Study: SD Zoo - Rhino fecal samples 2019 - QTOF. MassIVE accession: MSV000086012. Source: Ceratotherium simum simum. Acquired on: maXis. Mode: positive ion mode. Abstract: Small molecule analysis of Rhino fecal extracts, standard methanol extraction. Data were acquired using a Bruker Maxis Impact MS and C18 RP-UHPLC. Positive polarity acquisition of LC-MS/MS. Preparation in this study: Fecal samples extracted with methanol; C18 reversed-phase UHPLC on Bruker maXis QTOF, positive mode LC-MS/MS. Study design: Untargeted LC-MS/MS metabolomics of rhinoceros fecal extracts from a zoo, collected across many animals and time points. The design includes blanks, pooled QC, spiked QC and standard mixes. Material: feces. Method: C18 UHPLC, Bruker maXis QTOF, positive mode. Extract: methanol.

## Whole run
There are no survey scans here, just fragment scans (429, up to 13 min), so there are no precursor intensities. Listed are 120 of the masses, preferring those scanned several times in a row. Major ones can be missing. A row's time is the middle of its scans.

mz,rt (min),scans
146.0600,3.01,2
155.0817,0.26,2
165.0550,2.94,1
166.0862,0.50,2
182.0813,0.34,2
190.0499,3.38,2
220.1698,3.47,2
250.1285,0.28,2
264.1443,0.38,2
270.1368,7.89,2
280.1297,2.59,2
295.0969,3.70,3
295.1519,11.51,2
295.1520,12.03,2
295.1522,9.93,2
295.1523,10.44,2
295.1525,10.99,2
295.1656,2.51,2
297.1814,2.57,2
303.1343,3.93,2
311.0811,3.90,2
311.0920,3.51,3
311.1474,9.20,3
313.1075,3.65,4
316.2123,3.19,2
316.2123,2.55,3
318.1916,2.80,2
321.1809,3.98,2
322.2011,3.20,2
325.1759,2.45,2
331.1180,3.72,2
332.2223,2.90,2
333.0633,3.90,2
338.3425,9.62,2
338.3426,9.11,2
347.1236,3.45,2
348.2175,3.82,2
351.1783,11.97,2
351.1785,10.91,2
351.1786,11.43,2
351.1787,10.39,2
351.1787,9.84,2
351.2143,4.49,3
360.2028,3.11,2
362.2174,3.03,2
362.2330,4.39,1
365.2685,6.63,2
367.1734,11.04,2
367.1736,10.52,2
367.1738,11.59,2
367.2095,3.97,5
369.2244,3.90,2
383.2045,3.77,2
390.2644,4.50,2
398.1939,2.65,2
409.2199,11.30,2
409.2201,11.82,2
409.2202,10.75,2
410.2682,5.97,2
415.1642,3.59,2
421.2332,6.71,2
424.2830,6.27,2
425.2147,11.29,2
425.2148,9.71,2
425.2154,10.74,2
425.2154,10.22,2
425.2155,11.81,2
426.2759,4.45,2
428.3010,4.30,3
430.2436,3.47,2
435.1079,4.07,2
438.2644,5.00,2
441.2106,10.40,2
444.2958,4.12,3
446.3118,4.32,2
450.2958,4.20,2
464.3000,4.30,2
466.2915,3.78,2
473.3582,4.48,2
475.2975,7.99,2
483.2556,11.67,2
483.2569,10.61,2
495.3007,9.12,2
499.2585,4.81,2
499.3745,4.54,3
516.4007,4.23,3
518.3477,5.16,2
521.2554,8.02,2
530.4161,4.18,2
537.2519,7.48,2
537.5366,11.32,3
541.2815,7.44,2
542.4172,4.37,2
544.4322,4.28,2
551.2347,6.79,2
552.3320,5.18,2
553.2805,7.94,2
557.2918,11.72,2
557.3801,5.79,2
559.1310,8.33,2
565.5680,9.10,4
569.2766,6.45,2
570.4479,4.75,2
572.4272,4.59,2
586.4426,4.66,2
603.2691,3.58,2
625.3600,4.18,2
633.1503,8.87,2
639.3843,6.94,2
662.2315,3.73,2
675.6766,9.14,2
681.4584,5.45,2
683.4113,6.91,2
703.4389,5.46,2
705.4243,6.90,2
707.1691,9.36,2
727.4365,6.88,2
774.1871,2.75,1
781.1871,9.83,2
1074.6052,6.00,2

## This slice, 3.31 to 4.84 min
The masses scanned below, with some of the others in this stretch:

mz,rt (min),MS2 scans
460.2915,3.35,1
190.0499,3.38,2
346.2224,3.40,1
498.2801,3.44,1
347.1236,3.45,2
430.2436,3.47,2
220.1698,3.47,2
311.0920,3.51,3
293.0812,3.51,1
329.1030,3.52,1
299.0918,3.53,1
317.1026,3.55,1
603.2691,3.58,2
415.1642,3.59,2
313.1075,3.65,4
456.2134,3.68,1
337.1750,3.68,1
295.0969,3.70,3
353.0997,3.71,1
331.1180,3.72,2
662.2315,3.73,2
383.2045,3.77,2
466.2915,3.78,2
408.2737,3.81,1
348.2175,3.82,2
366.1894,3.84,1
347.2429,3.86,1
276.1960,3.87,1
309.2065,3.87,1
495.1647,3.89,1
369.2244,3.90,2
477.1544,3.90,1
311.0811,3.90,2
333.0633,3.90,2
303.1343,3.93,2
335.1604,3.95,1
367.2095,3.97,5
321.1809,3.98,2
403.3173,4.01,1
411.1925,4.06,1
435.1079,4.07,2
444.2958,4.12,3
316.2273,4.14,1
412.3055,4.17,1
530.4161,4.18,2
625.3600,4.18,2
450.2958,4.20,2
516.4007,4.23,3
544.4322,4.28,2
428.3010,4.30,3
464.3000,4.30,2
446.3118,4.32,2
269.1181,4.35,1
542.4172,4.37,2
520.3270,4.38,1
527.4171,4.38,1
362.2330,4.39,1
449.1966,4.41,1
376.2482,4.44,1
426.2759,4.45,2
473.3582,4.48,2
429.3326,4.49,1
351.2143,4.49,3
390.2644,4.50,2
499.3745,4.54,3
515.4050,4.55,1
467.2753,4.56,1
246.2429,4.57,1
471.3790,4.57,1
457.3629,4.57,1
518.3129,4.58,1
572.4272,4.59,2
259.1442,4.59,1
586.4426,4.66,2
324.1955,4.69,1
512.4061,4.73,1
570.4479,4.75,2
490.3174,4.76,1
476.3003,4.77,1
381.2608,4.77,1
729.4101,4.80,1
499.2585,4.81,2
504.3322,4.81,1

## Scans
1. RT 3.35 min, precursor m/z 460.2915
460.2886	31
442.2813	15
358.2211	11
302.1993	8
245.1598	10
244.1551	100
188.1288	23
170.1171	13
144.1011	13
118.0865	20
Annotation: Precursor loses H2O to 442.2813. By mass alone: 118.0865 C5H12NO2+.

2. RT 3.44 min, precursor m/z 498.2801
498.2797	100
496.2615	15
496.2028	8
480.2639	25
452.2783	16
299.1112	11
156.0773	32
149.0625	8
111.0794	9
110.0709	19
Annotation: By mass alone: 110.0709 C5H8N3+.

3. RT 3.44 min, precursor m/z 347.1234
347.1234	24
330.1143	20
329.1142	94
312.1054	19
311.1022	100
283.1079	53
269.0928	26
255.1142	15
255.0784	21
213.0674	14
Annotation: Ion C17H19N2O6+, likely [M+H]+ of C17H18N2O6; structure open.
Fragment ions: 213.0674 C12H9N2O2+ loss of C5H10O4 | 255.0784 C14H11N2O3+ loss of C3H8O3 | 255.1142 C15H15N2O2+ loss of C2H4O4 | 269.0928 C15H13N2O3+ loss of C2H6O3 | 283.1079 C16H15N2O3+ loss of CH2O2 + H2O | 311.1022 C17H15N2O4+ loss of 2 H2O | 329.1142 C17H17N2O5+ loss of H2O | 347.1234 C17H19N2O6+ (precursor)
Chance of each structure for C17H18N2O6 [M+H]+: O=Cc1cc(CCC(=O)O)c(Cc2[nH]c(C=O)cc2CCC(=O)O)[nH]1, p=0.20 | other, p=0.80

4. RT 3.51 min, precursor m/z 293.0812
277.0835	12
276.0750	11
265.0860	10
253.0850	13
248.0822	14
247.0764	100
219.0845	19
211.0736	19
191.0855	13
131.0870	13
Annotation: Ion C18H13O4+, likely [M+H]+ of C18H12O4; structure open. This scan alone may not settle the call.
Fragment ions: 191.0855 C15H11+ loss of C3H2O4 | 247.0764 C17H11O2+ loss of CH2O2 | 265.0860 C17H13O3+ loss of CO

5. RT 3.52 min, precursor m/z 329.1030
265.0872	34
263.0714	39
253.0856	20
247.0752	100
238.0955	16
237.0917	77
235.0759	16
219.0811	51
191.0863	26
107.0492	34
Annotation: Ion C18H17O6+, likely [M+H]+ of C18H16O6; structure open.
Fragment ions: 107.0492 C7H7O+ | 191.0863 C15H11+ loss of C3H6O6 | 219.0811 C16H11O+ loss of C2H6O5 | 235.0759 C16H11O2+ loss of C2H6O4 | 237.0917 C16H13O2+ loss of C2H4O4 | 247.0752 C17H11O2+ | 253.0856 C16H13O3+ loss of C2H4O3 | 263.0714 C17H11O3+ | 265.0872 C17H13O3+ loss of CH2O2 + H2O

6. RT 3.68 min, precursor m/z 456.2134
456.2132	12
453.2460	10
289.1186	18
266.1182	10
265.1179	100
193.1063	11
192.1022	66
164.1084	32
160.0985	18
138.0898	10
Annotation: Ion C24H30N3O6+, likely [M+H]+ of C24H29N3O6; structure open.
Fragment ions: 164.1084 C10H14NO+ | 192.1022 C11H14NO2+ | 265.1179 C13H17N2O4+ loss of C11H13NO2 | 266.1182 C17H16NO2+ loss of C7H14N2O4 | 289.1186 C15H17N2O4+ loss of C9H13NO2 | 456.2132 C24H30N3O6+ (precursor)

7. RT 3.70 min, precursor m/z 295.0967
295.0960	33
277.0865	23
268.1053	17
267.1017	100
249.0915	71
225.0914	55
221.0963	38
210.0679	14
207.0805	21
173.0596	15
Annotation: The ion is C18H15O4+.
Fragment ions: 173.0596 C11H9O2+ loss of C7H6O2 | 207.0805 C15H11O+ loss of C3H4O3 | 210.0679 C14H10O2+• | 221.0963 C16H13O+ loss of C2H2O3 | 225.0914 C15H13O2+ loss of C3H2O2 | 249.0915 C17H13O2+ loss of CH2O2 | 267.1017 C17H15O3+ loss of CO | 277.0865 C18H13O3+ loss of H2O | 295.0960 C18H15O4+ (precursor)

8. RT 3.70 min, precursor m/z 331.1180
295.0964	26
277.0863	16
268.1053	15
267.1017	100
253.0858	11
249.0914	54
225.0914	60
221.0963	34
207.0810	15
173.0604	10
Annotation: Ion C18H19O6+, likely [M+H]+ of C18H18O6; structure open.
Fragment ions: 173.0604 C11H9O2+ loss of C7H10O4 | 207.0810 C15H11O+ loss of C3H8O5 | 221.0963 C16H13O+ loss of C2H6O5 | 225.0914 C15H13O2+ loss of C3H6O4 | 249.0914 C17H13O2+ | 253.0858 C16H13O3+ loss of C2H6O3 | 267.1017 C17H15O3+ loss of CH2O2 + H2O | 277.0863 C18H13O3+ loss of 3 H2O | 295.0964 C18H15O4+ loss of 2 H2O

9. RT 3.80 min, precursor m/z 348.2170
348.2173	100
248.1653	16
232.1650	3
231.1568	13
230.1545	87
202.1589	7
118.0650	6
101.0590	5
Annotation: The ion is C20H30NO4+.
Fragment ions: 101.0590 C5H9O2+ | 118.0650 C8H8N+ | 202.1589 C14H20N+ loss of C6H10O4 | 230.1545 C15H20NO+ loss of C5H10O3 | 248.1653 C15H22NO2+ loss of C5H8O2

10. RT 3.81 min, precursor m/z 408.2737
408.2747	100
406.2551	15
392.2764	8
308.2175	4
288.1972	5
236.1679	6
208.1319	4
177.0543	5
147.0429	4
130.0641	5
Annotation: Tentative composition C23H38NO5+. This scan alone may not settle the call.

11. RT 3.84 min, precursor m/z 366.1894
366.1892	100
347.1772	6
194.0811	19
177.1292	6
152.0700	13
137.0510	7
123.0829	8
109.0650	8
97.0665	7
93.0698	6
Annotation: Ion C17H29NNaO6+, likely [M+Na]+ of C17H29NO6; structure open. Another ion of the same compound would help confirm this.
Fragment ions: 93.0698 C7H9+ | 109.0650 C7H9O+ | 152.0700 C8H10NO2+ | 194.0811 C10H12NO3+ | 366.1892 C17H29NNaO6+ (precursor)

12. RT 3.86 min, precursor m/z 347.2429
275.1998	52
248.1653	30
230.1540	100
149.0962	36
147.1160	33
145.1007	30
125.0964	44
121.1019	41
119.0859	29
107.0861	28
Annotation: Ion C18H35O6+, likely [M+H]+ of C18H34O6; structure open. Class: Fatty Acyls. This scan alone may not settle the call.
Fragment ions: 107.0861 C8H11+ | 119.0859 C9H11+ | 121.1019 C9H13+ | 125.0964 C8H13O+ | 145.1007 C11H13+ | 149.0962 C10H13O+ | 275.1998 C18H27O2+

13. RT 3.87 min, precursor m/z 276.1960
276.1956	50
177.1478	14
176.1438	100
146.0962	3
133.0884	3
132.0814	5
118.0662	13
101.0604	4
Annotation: The ion is C17H26NO2+.
Fragment ions: 118.0662 C8H8N+ loss of C9H18O2 | 132.0814 C9H10N+ loss of C8H16O2 | 176.1438 C12H18N+ loss of C5H8O2 | 276.1956 C17H26NO2+ (precursor)

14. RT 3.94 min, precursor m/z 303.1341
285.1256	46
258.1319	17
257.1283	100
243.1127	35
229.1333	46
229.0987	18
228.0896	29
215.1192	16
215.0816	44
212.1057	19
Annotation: Ion C16H19N2O4+, likely [M+H]+ of C16H18N2O4; structure open.
Fragment ions: 212.1057 C11H16O4+• | 215.0816 C12H11N2O2+ loss of C4H8O2 | 215.1192 C13H15N2O+ loss of C3H4O3 | 228.0896 C13H12N2O2+• | 229.0987 C13H13N2O2+ loss of C3H6O2 | 229.1333 C14H17N2O+ loss of C2H2O3 | 243.1127 C14H15N2O2+ loss of C2H4O2 | 257.1283 C15H17N2O2+ loss of CH2O2 | 285.1256 C16H17N2O3+ loss of H2O
Chance of each structure for C16H18N2O4 [M+H]+: C=CC1=C(C)C(=O)NC1=CC1=C(C)C(CCC(=O)O)C(=O)N1, p=0.14 | C=CC1=C(C)C(=CC2=C(C)C(CCC(=O)O)C(=O)N2)NC1=O, p=0.13 | other, p=0.73

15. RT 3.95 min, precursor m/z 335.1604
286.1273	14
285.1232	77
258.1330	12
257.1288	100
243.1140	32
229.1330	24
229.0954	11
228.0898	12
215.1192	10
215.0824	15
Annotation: Ion C17H23N2O5+, likely [M+H]+ of C17H22N2O5; structure open.
Fragment ions: 215.0824 C12H11N2O2+ loss of C5H12O3 | 215.1192 C13H15N2O+ loss of C4H8O4 | 228.0898 C13H12N2O2+• | 229.0954 C10H15NO5+• | 229.1330 C14H17N2O+ loss of C3H6O4 | 243.1140 C14H15N2O2+ loss of C3H8O3 | 257.1288 C15H17N2O2+ loss of C2H6O3 | 285.1232 C16H17N2O3+

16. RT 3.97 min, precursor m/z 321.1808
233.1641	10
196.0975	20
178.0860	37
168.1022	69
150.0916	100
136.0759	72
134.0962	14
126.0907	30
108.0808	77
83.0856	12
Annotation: Ion C17H25N2O4+, likely [M+H]+ of C17H24N2O4; structure open.
Fragment ions: 83.0856 C6H11+ | 108.0808 C7H10N+ | 126.0907 C7H12NO+ loss of C10H13NO3 | 134.0962 C9H12N+ loss of C8H13NO4 | 136.0759 C8H10NO+ loss of C9H15NO3 | 150.0916 C9H12NO+ loss of C8H13NO3 | 168.1022 C9H14NO2+ loss of C8H11NO2 | 178.0860 C10H12NO2+ loss of C7H13NO2 | 196.0975 C10H14NO3+ loss of C7H11NO | 233.1641 C14H21N2O+ loss of C3H4O3

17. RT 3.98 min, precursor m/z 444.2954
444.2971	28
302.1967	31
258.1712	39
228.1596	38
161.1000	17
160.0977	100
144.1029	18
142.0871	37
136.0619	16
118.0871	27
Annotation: Tentative composition C23H42NO7+. This scan alone may not settle the call.
Fragment ions: 118.0871 C5H12NO2+ | 142.0871 C7H12NO2+ | 144.1029 C7H14NO2+ | 160.0977 C7H14NO3+ | 228.1596 C12H22NO3+ | 258.1712 C13H24NO4+ loss of C10H18O3 | 302.1967 C15H28NO5+ loss of C8H14O2 | 444.2971 C23H42NO7+ (precursor)

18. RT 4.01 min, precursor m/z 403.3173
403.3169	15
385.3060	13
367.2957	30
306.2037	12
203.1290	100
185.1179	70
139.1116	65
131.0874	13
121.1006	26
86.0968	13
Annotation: Tentative composition C21H43N2O5+.
Fragment ions: 86.0968 C5H12N+ | 121.1006 C9H13+ | 139.1116 C9H15O+ | 185.1179 C10H17O3+ | 203.1290 C10H19O4+ | 367.2957 C21H39N2O3+ loss of 2 H2O | 385.3060 C21H41N2O4+ loss of H2O | 403.3169 C21H43N2O5+ (precursor)

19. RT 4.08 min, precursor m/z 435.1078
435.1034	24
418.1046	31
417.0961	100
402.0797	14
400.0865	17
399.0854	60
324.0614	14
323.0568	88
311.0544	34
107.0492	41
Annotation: Ion C24H19O8+, likely [M+H]+ of C24H18O8; structure open.
Fragment ions: 107.0492 C7H7O+ | 311.0544 C17H11O6+ loss of C7H8O2 | 323.0568 C18H11O6+ loss of C6H8O2 | 399.0854 C24H15O6+ loss of 2 H2O | 417.0961 C24H17O7+ loss of H2O | 418.1046 C24H18O7+• | 435.1034 C24H19O8+ (precursor)

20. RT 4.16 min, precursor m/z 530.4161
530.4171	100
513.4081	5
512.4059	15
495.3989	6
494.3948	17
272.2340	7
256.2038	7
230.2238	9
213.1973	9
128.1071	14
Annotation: Ion C28H56N3O6+, likely [M+H]+ of C28H55N3O6; structure open.
Fragment ions: 128.1071 C7H14NO+ | 213.1973 C12H25N2O+ | 230.2238 C12H28N3O+ | 272.2340 C14H30N3O2+ | 494.3948 C28H52N3O4+ loss of 2 H2O | 512.4059 C28H54N3O5+ loss of H2O | 530.4171 C28H56N3O6+ (precursor)

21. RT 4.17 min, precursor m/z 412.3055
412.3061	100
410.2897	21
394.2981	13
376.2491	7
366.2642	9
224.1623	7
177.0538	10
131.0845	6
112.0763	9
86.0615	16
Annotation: Tentative composition C23H42NO5+.

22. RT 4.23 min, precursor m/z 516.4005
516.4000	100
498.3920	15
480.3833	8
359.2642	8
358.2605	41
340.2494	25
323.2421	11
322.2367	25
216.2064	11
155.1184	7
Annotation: Tentative composition C27H54N3O6+. This scan alone may not settle the call.
Fragment ions: 155.1184 C8H15N2O+ | 216.2064 C11H26N3O+ | 340.2494 C19H34NO4+ loss of C8H20N2O2 | 358.2605 C19H36NO5+ loss of C8H18N2O | 480.3833 C27H50N3O4+ loss of 2 H2O | 498.3920 C27H52N3O5+ loss of H2O | 516.4000 C27H54N3O6+ (precursor)

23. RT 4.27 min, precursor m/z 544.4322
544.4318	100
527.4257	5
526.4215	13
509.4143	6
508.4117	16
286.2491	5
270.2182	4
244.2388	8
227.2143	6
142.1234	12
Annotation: Precursor loses H2O to 526.4215, 2 H2O to 508.4117. Tentative formulas, best first: C29H58N3O6+ 0.72. The first would be C29H57N3O6 as [M+H]+. Under C29H58N3O6+: assigned product ions: 526.4215 C29H56N3O5+, 508.4117 C29H54N3O4+, 286.2491 C15H32N3O2+, 270.2182 C14H28N3O2+, 244.2388 C13H30N3O+, 142.1234 C8H16NO+.

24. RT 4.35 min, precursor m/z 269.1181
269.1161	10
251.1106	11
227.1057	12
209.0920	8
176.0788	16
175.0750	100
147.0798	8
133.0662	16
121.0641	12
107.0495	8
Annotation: The ion is C17H17O3+.
Fragment ions: 107.0495 C7H7O+ loss of C10H10O2 | 121.0641 C8H9O+ loss of C9H8O2 | 133.0662 C9H9O+ loss of C8H8O2 | 147.0798 C10H11O+ loss of C7H6O2 | 175.0750 C11H11O2+ loss of C6H6O | 227.1057 C15H15O2+ loss of C2H2O | 269.1161 C17H17O3+ (precursor)

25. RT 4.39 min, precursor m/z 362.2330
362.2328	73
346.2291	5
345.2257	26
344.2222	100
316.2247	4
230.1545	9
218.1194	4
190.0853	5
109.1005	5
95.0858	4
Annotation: Tentative composition C21H32NO4+.
Fragment ions: 95.0858 C7H11+ | 109.1005 C8H13+ | 218.1194 C13H16NO2+ loss of C8H16O2 | 230.1545 C15H20NO+ loss of C6H12O3 | 344.2222 C21H30NO3+ loss of H2O | 362.2328 C21H32NO4+ (precursor)

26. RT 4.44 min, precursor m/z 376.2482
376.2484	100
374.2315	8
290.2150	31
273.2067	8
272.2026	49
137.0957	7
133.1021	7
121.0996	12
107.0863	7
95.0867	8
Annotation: Tentative composition C22H34NO4+.

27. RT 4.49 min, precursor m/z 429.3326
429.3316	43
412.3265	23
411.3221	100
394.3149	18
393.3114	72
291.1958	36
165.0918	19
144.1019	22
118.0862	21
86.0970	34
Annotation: Ion C23H45N2O5+, likely [M+H]+ of C23H44N2O5; structure open.
Fragment ions: 86.0970 C5H12N+ | 118.0862 C5H12NO2+ | 144.1019 C7H14NO2+ | 165.0918 C10H13O2+ | 393.3114 C23H41N2O3+ loss of 2 H2O | 411.3221 C23H43N2O4+ loss of H2O | 429.3316 C23H45N2O5+ (precursor)

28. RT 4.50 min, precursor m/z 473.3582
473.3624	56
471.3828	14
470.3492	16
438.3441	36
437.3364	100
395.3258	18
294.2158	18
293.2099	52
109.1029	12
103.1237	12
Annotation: Tentative composition C25H49N2O6+.
Fragment ions: 103.1237 C5H15N2+ | 395.3258 C23H43N2O3+ loss of C2H6O3 | 437.3364 C25H45N2O4+ loss of 2 H2O | 438.3441 C25H46N2O4+• | 473.3624 C25H49N2O6+ (precursor)

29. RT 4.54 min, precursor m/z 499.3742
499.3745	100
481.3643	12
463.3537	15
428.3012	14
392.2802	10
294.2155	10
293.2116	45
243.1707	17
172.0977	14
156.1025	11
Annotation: The ion is C27H51N2O6+.
Fragment ions: 156.1025 C8H14NO2+ | 172.0977 C8H14NO3+ | 243.1707 C12H23N2O3+ | 293.2116 C18H29O3+ | 428.3012 C23H42NO6+ loss of C4H9N | 463.3537 C27H47N2O4+ loss of 2 H2O | 481.3643 C27H49N2O5+ loss of H2O | 499.3745 C27H51N2O6+ (precursor)

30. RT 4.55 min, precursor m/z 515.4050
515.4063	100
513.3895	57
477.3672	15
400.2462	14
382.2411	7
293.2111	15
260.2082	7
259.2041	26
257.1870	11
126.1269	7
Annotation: No confident match or formula.

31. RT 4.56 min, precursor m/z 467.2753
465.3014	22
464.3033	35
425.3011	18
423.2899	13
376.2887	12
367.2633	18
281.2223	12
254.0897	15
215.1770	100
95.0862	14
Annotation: By mass alone: 95.0862 C7H11+.

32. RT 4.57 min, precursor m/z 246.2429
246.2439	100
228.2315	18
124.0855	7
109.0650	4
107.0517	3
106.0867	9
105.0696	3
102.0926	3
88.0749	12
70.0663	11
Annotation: The ion is C14H32NO2+.
Fragment ions: 228.2315 C14H30NO+ loss of H2O | 246.2439 C14H32NO2+ (precursor)

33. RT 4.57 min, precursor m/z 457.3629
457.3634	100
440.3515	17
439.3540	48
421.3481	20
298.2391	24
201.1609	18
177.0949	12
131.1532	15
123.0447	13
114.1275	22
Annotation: Tentative composition C25H49N2O5+.
Fragment ions: 114.1275 C7H16N+ | 123.0447 C7H7O2+ | 201.1609 C10H21N2O2+ | 298.2391 C17H32NO3+ loss of C8H17NO2 | 439.3540 C25H47N2O4+ loss of H2O | 457.3634 C25H49N2O5+ (precursor)
Chance of each structure for C25H48N2O5 [M+H]+: CCCCCCCCCN1C(=O)N(CCCCCCCCC)C2C(O)C(O)C(O)C(O)C21, p=0.19 | CC(CCO)NCC(O)(CCCCCC1CCC(C2CCC(O)C(C)N2)CC1)CC(=O)O, p=0.07 | other, p=0.74

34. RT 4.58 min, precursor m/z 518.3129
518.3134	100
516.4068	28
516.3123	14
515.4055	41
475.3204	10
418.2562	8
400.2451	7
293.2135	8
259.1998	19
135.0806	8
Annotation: No annotation.

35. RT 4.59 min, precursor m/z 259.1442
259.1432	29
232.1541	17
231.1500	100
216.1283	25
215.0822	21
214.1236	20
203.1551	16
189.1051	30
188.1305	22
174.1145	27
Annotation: Ion C15H19N2O2+, likely [M+H]+ of C15H18N2O2; structure open.
Fragment ions: 174.1145 C11H14N2+• | 188.1305 C12H16N2+• | 203.1551 C13H19N2+ loss of C2O2 | 214.1236 C14H16NO+ loss of CH3NO | 215.0822 C12H11N2O2+ loss of C3H8 | 231.1500 C14H19N2O+ loss of CO | 259.1432 C15H19N2O2+ (precursor)
Chance of each structure for C15H18N2O2 [M+H]+: CCC1=C(C)C(=O)NC1=Cc1[nH]c(C=O)c(C)c1C, p=0.14 | other, p=0.86

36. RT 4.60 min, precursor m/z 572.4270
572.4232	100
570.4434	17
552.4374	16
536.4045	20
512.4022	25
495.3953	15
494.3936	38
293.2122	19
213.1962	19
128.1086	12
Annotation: Precursor loses 2 H2O to 536.4045.

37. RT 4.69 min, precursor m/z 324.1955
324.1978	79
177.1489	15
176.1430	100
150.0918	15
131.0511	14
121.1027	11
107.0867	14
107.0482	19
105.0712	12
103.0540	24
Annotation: Tentative composition C21H26NO2+.
Fragment ions: 103.0540 C8H7+ | 105.0712 C8H9+ | 107.0867 C8H11+ | 150.0918 C9H12NO+ loss of C12H14O | 176.1430 C12H18N+ loss of C9H8O2 | 324.1978 C21H26NO2+ (precursor)

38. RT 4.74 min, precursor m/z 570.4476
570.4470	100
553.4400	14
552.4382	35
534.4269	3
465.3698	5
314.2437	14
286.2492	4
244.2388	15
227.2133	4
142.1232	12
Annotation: Tentative composition C31H60N3O6+.
Fragment ions: 142.1232 C8H16NO+ | 227.2133 C13H27N2O+ | 244.2388 C13H30N3O+ | 286.2492 C15H32N3O2+ | 314.2437 C16H32N3O3+ | 465.3698 C27H49N2O4+ loss of C4H11NO2 | 534.4269 C31H56N3O4+ loss of 2 H2O | 552.4382 C31H58N3O5+ loss of H2O | 570.4470 C31H60N3O6+ (precursor)

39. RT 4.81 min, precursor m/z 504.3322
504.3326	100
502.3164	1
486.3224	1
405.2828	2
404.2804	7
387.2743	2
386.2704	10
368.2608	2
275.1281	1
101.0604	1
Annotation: Tentative composition C29H46NO6+.
Fragment ions: 101.0604 C5H9O2+ | 275.1281 C16H19O4+ | 368.2608 C24H34NO2+ loss of C5H12O4 | 386.2704 C24H36NO3+ loss of C5H10O3 | 404.2804 C24H38NO4+ loss of C5H8O2 | 486.3224 C29H44NO5+ loss of H2O | 504.3326 C29H46NO6+ (precursor)

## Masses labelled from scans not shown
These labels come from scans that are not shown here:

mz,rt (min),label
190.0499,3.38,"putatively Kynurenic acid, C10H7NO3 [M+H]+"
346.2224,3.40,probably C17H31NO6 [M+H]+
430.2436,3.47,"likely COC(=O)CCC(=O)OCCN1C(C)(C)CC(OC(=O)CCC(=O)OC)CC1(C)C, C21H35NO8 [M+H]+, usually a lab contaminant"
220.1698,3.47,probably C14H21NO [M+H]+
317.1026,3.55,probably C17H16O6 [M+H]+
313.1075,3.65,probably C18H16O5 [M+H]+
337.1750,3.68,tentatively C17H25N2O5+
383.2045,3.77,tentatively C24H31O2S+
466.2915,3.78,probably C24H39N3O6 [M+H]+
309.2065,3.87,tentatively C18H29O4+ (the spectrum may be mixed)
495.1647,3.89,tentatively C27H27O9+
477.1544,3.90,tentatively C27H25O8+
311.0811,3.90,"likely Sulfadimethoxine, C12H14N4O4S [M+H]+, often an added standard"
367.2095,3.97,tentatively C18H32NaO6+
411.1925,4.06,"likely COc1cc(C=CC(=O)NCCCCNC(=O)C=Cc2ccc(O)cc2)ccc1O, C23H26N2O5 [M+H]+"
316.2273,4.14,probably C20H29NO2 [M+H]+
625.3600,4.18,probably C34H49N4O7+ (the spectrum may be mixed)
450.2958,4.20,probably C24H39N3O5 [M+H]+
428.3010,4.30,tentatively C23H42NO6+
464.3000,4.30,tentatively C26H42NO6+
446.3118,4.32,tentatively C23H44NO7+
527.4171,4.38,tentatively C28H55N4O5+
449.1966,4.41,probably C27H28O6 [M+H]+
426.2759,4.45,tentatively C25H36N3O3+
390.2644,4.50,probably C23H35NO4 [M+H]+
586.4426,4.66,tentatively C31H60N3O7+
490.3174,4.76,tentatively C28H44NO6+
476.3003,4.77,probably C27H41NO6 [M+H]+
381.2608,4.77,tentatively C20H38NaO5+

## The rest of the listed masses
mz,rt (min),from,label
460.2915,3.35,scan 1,unknown
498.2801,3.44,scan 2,unknown
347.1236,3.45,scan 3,probably C17H18N2O6 [M+H]+
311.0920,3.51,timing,probably [M+H-H2O]+ of the molecule that gives 329.1030 (C18H16O6)
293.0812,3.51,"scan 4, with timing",probably [M+H-2H2O]+ of the molecule that gives 329.1030 (C18H16O6)
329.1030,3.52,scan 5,probably C18H16O6 [M+H]+
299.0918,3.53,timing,probably [M+H-H2O]+ of the molecule that gives 317.1026 (C17H16O6)
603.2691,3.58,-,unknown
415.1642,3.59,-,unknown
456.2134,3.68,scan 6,probably C24H29N3O6 [M+H]+
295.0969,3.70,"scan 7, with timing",probably [M+H-2H2O]+ of the molecule that gives 331.1180 (C18H18O6)
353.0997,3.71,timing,probably [M+Na]+ of the molecule that gives 331.1180 (C18H18O6)
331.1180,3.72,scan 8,probably C18H18O6 [M+H]+
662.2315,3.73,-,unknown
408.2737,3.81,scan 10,tentatively C23H38NO5+
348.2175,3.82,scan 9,C20H30NO4+
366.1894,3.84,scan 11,probably C17H29NO6 [M+Na]+
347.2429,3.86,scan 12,probably C18H34O6 [M+H]+
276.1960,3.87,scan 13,C17H26NO2+
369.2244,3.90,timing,probably [M+Na]+ of the molecule that gives 347.2429 (C18H34O6)
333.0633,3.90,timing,"probably [M+Na]+ of the molecule that gives 311.0811 (likely Sulfadimethoxine), often an added standard"
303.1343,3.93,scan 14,probably C16H18N2O4 [M+H]+
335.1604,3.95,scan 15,probably C17H22N2O5 [M+H]+
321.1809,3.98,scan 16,probably C17H24N2O4 [M+H]+
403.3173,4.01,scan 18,tentatively C21H43N2O5+
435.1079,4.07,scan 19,probably C24H18O8 [M+H]+
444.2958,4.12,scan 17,tentatively C23H42NO7+
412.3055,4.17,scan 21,tentatively C23H42NO5+
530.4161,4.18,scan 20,probably C28H55N3O6 [M+H]+
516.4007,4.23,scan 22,tentatively C27H54N3O6+
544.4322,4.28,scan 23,unknown
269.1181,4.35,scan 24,C17H17O3+
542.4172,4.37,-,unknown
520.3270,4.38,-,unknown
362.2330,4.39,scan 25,tentatively C21H32NO4+
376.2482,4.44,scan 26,tentatively C22H34NO4+
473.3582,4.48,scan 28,tentatively C25H49N2O6+
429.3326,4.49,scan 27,probably C23H44N2O5 [M+H]+
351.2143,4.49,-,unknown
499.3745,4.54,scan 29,C27H51N2O6+
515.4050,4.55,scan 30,unknown
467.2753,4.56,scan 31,unknown
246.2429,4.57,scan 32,C14H32NO2+
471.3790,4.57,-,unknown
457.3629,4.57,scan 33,tentatively C25H49N2O5+
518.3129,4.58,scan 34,unknown
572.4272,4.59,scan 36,unknown
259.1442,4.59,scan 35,probably C15H18N2O2 [M+H]+
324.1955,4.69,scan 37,tentatively C21H26NO2+
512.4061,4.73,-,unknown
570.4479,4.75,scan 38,tentatively C31H60N3O6+
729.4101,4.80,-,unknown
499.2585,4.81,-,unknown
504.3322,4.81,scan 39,tentatively C29H46NO6+

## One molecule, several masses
- At 3.52 min, 3 masses probably come from one molecule, C18H16O6: 329.1030 [M+H]+, 311.0920 [M+H-H2O]+ and 293.0812 [M+H-2H2O]+.
- At 3.55 min, 2 masses probably come from one molecule, C17H16O6: 317.1026 [M+H]+ and 299.0918 [M+H-H2O]+.
- At 3.72 min, 3 masses probably come from one molecule, C18H18O6: 331.1180 [M+H]+, 353.0997 [M+Na]+ and 295.0969 [M+H-2H2O]+.
- At 3.86 min, 2 masses probably come from one molecule, C18H34O6: 347.2429 [M+H]+ and 369.2244 [M+Na]+.
- At 3.90 min, 2 masses probably come from one molecule, likely Sulfadimethoxine (C12H14N4O4S), often an added standard: 311.0811 [M+H]+ and 333.0633 [M+Na]+.